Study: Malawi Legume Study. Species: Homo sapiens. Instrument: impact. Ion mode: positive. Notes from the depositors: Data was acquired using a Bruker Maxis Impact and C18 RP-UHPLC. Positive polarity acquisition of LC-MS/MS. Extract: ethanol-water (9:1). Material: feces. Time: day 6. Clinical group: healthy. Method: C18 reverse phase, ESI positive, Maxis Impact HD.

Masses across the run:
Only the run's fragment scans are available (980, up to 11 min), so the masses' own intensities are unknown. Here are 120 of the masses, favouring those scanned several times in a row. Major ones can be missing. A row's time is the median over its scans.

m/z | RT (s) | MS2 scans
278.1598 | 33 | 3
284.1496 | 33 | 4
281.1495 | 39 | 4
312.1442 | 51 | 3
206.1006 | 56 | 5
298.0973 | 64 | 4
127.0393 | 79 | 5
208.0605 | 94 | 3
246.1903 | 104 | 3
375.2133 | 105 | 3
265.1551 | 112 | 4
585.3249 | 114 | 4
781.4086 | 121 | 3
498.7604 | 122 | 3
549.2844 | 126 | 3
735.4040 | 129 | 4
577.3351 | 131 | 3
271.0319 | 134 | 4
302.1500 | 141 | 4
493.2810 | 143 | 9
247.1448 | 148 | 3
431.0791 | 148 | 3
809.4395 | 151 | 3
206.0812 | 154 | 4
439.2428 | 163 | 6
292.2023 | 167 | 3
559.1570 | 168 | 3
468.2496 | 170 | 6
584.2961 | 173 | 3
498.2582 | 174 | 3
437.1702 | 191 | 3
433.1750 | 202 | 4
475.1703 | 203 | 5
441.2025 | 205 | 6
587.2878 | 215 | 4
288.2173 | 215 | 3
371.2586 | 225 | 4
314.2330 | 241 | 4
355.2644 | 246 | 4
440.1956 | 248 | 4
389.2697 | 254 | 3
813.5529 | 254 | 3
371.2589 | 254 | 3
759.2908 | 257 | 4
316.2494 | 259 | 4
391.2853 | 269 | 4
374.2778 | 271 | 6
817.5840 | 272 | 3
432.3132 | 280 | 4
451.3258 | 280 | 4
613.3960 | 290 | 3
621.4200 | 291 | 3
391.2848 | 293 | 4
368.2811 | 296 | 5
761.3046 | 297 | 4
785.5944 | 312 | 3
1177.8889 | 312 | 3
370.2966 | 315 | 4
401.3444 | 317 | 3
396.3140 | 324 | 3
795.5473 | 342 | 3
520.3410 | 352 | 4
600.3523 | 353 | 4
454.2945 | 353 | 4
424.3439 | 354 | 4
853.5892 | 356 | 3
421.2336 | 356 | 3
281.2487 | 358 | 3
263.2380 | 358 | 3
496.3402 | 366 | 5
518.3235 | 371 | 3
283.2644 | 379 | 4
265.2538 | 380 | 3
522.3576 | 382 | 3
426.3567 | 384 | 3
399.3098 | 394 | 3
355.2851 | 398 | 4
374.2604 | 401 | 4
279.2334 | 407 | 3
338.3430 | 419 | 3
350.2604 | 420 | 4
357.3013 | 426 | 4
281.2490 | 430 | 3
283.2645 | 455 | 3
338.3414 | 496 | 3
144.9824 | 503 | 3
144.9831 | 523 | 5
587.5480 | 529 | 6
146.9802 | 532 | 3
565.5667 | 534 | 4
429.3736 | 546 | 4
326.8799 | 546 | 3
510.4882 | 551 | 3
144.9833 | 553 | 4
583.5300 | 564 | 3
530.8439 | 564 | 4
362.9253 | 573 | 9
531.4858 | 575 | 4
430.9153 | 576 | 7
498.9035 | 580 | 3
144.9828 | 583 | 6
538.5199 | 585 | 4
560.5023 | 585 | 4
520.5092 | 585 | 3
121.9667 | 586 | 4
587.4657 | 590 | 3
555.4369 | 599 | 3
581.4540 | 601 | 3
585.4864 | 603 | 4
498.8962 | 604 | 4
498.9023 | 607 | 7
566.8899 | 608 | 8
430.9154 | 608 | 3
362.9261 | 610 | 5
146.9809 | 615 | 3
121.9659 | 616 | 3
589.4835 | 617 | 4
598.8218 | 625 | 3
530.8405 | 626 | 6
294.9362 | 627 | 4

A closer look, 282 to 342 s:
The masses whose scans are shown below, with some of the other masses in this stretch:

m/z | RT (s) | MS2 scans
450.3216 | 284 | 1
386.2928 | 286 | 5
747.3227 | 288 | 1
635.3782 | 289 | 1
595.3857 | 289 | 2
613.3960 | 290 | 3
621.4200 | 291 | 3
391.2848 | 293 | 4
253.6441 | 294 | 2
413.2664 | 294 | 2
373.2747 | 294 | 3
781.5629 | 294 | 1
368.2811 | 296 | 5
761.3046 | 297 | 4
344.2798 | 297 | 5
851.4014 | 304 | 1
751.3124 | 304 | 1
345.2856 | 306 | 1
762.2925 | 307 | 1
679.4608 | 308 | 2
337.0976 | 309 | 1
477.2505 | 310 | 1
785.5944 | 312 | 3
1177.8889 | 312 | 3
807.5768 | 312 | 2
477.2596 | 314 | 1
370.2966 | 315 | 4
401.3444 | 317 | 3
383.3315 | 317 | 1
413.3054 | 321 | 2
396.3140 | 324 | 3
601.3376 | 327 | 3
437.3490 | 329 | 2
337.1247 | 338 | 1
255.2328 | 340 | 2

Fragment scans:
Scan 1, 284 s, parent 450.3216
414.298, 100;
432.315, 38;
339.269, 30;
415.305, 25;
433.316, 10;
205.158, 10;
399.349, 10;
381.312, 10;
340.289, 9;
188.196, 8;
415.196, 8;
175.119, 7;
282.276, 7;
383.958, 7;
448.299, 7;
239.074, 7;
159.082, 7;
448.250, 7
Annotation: Tentatively glycodeoxycholic acid, CC(CCC(=O)NCC(=O)O)C1CCC2C3CCC4CC(O)CCC4(C)C3CC(O)C12C or a related isomer (C26H43NO5, [M+H]+). Likely class: Steroids and steroid derivatives.
Ranked candidates for C26H43NO5 [M+H]+:
  glycodeoxycholic acid, CC(CCC(=O)NCC(=O)O)C1CCC2C3CCC4CC(O)CCC4(C)C3CC(O)C12C, p=38%
  Glycohyodeoxycholic acid, CC(CCC(=O)NCC(=O)O)C1CCC2C3CC(O)C4CC(O)CCC4(C)C3CCC12C, p=9%
  other, p=53%
Peak assignments:
  m/z 432.315 C26H42NO4+ (H2O lost)
  m/z 414.298 C26H40NO3+ (2 H2O lost)
  m/z 339.269 C24H35O+
  m/z 205.158 C14H21O+
  m/z 159.082 C11H11O+

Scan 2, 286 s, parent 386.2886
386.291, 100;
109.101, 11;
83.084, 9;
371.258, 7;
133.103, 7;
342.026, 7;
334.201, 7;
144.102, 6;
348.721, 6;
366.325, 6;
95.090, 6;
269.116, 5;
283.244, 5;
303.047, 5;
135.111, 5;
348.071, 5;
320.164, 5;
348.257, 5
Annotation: Best ion formula, uncertain: C21H40NO5+. A better scan would help confirm this.

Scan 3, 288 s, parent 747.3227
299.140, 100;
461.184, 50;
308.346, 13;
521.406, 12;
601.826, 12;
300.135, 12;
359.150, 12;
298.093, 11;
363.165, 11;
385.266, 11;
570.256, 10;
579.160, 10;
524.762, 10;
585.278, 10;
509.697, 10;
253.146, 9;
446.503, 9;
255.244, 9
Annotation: Best ion formula, uncertain: C39H47N4O11+. A better scan would help confirm this.
Ranked candidates for C39H46N4O11 [M+H]+:
  C=CC1=C(C)C(=Cc2[nH]c(Cc3[nH]c(C=C4NC(=O)C(C)=C4C=C)c(C)c3CCC(=O)OCC3OC(O)C(O)C(O)C3O)c(CCC(=O)O)c2C)NC1=O, p=25%
  C=CC1=C(C)C(=Cc2[nH]c(Cc3[nH]c(C=C4NC(=O)C(C)=C4C=C)c(C)c3CCC(=O)O)c(CCC(=O)OC3OC(CO)C(O)C(O)C3O)c2C)NC1=O, p=13%
  other, p=62%
Peak assignments:
  m/z 579.160 C29H27N2O11+
  m/z 300.135 C16H18N3O3+
  m/z 299.140 C17H19N2O3+
  m/z 298.093 C13H16NO7+
  m/z 255.244 C15H31N2O+

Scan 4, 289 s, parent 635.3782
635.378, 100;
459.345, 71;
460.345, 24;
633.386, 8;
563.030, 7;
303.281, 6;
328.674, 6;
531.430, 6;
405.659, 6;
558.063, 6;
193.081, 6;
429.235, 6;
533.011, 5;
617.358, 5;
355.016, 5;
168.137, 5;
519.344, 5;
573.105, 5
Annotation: Best ion formula, uncertain: C33H56NaO10+. A better scan would help confirm this.
Peak assignments:
  m/z 635.378 precursor
  m/z 459.345 C27H48NaO4+

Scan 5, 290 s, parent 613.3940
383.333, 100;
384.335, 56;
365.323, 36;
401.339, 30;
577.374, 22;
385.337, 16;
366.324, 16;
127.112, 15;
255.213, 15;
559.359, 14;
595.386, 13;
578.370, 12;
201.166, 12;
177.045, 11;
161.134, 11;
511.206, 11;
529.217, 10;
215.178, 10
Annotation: Best ion formula, uncertain: C33H57O10+. A better scan would help confirm this.

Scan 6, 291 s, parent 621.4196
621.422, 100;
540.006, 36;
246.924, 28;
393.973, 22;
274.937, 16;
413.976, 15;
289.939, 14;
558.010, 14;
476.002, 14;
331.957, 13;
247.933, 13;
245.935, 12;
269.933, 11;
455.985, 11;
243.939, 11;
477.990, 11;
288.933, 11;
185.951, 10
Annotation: Ion formula C30H62NaO11+; adduct and structure open. Another ion of the same compound would help confirm this. Much of the strong signal is not assigned to this ion.

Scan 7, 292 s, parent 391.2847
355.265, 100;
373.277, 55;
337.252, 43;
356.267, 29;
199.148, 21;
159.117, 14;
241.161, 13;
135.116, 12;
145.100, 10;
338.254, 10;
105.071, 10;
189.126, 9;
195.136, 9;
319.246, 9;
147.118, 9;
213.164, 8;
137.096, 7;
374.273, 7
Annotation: Level 3: C24H38O4 | [M+H]+ | 3a,7k-chenodeoxy-cholic-acid or isomer | O=C1CC2CC(O)CCC2(C)C2CCC3(C)C(C(C)CCC(=O)O)CCC3C12.
Peak assignments:
  m/z 373.277 C24H37O3+ (H2O lost)
  m/z 355.265 C24H35O2+ (2 H2O lost)
  m/z 337.252 C24H33O+ (3 H2O lost)
  m/z 213.164 C16H21+
  m/z 199.148 C15H19+
  m/z 159.117 C12H15+

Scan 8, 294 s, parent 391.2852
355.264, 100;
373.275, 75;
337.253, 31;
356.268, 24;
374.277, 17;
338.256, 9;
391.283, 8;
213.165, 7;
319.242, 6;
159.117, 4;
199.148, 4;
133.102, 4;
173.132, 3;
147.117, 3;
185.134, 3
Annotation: Ion formula C24H39O4+; adduct and structure open. May be an in-source fragment.
Peak assignments:
  m/z 391.283 precursor
  m/z 373.275 C24H37O3+ (H2O lost)
  m/z 355.264 C24H35O2+ (2 H2O lost)
  m/z 337.253 C24H33O+ (3 H2O lost)
  m/z 319.242 C24H31+
  m/z 213.165 C16H21+
  m/z 199.148 C15H19+
  m/z 159.117 C12H15+

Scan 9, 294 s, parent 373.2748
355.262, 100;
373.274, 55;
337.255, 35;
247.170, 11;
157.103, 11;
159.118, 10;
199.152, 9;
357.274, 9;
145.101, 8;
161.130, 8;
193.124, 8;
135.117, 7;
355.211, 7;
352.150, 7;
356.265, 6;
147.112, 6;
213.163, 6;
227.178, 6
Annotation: Appears at about the same time as scan 7, and the two masses fit one molecule, C24H38O4, as [M+H]+ there and [M+H-H2O]+ here. So this ion is probably C24H37O3+.
Peak assignments:
  m/z 373.274 precursor
  m/z 355.262 C24H35O2+ (H2O lost)
  m/z 337.255 C24H33O+ (2 H2O lost)
  m/z 247.170 C16H23O2+
  m/z 213.163 C16H21+
  m/z 193.124 C12H17O2+
  m/z 159.118 C12H15+
  m/z 157.103 C12H13+
  m/z 145.101 C11H13+
  m/z 135.117 C10H15+

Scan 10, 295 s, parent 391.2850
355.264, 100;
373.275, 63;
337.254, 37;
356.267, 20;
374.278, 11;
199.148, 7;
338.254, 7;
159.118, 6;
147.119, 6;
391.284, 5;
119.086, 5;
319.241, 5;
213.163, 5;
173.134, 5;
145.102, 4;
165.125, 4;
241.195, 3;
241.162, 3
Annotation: Ion formula C24H39O4+; adduct and structure open. May be an in-source fragment.
Peak assignments:
  m/z 391.284 precursor
  m/z 373.275 C24H37O3+ (H2O lost)
  m/z 355.264 C24H35O2+ (2 H2O lost)
  m/z 337.254 C24H33O+ (3 H2O lost)
  m/z 319.241 C24H31+
  m/z 213.163 C16H21+
  m/z 199.148 C15H19+
  m/z 173.134 C13H17+
  m/z 159.118 C12H15+
  m/z 119.086 C9H11+

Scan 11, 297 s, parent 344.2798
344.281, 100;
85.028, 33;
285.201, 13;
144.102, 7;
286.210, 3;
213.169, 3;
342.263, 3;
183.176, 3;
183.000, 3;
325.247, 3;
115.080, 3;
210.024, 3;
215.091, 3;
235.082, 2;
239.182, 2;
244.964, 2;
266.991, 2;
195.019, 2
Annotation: Ion formula C19H38NO4+; adduct and structure open.
Peak assignments:
  m/z 344.281 precursor
  m/z 144.102 C7H14NO2+
  m/z 85.028 C4H5O2+

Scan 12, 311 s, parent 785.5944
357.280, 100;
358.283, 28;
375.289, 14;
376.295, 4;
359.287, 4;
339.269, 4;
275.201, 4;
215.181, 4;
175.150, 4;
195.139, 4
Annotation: Ion formula C48H81O8+; adduct and structure open.
Peak assignments:
  m/z 375.289 C24H39O3+
  m/z 357.280 C24H37O2+

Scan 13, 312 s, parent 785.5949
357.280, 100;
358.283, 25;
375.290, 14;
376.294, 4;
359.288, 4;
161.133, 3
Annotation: Ion formula C48H81O8+; adduct and structure open. Likely class: Steroids and steroid derivatives.
Peak assignments:
  m/z 375.290 C24H39O3+
  m/z 357.280 C24H37O2+

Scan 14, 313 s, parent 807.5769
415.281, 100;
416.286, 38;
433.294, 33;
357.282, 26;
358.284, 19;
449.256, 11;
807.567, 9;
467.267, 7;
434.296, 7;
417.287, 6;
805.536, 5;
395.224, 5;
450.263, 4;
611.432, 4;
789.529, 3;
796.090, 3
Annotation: Ion formula C48H80NaO8+; adduct and structure open.
Peak assignments:
  m/z 807.567 precursor
  m/z 467.267 C25H39O8+
  m/z 449.256 C25H37O7+
  m/z 415.281 C24H40NaO4+
  m/z 395.224 C25H31O4+
  m/z 357.282 C24H37O2+

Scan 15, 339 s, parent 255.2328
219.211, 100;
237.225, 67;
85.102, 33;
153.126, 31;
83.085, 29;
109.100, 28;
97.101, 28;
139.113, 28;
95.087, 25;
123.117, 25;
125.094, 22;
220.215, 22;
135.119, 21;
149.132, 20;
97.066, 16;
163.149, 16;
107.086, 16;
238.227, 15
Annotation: Ion formula C16H31O2+; adduct and structure open.
Peak assignments:
  m/z 219.211 C16H27+ (2 H2O lost)
  m/z 139.113 C9H15O+
  m/z 123.117 C9H15+
  m/z 109.100 C8H13+
  m/z 107.086 C8H11+
  m/z 97.101 C7H13+
  m/z 97.066 C6H9O+
  m/z 95.087 C7H11+
  m/z 85.102 C6H13+
  m/z 83.085 C6H11+

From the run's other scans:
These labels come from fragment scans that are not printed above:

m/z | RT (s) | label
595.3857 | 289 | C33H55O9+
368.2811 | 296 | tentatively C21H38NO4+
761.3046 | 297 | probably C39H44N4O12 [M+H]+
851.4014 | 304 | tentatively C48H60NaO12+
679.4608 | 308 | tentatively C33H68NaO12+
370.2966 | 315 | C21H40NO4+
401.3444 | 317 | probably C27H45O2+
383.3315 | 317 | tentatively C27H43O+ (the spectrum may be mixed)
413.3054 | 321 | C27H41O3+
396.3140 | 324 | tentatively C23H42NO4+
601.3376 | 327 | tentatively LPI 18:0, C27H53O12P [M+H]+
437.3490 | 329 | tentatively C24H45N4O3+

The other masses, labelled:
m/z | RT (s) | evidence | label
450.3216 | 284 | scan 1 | tentatively glycodeoxycholic acid or an isomer, C26H43NO5 [M+H]+
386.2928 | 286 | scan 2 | tentatively C21H40NO5+
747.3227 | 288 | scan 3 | tentatively C39H47N4O11+
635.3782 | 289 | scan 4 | tentatively C33H56NaO10+
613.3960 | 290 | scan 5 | tentatively C33H57O10+
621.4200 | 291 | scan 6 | probably C30H62NaO11+ (the spectrum may be mixed)
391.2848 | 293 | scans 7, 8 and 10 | tentatively 3a,7k-chenodeoxy-cholic-acid or an isomer, C24H38O4 [M+H]+
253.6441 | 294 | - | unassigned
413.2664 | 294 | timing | probably [M+Na]+ of the molecule that gives 391.2848 (tentatively 3a,7k-chenodeoxy-cholic-acid or an isomer)
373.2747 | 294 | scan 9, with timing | probably [M+H-H2O]+ of the molecule that gives 391.2848 (tentatively 3a,7k-chenodeoxy-cholic-acid or an isomer)
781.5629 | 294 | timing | probably [2M+H]+ of the molecule that gives 391.2848 (tentatively 3a,7k-chenodeoxy-cholic-acid or an isomer)
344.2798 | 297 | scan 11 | C19H38NO4+
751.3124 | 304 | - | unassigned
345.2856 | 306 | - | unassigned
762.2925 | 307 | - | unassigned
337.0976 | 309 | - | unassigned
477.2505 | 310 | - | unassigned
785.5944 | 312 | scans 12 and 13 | C48H81O8+
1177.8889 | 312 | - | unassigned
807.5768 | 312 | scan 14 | C48H80NaO8+
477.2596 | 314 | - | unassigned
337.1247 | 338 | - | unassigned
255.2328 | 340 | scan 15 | C16H31O2+

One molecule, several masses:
- At 293 s, 4 masses probably come from one molecule, tentatively 3a,7k-chenodeoxy-cholic-acid or an isomer (C24H38O4): 391.2848 [M+H]+, 413.2664 [M+Na]+, 373.2747 [M+H-H2O]+ and 781.5629 [2M+H]+.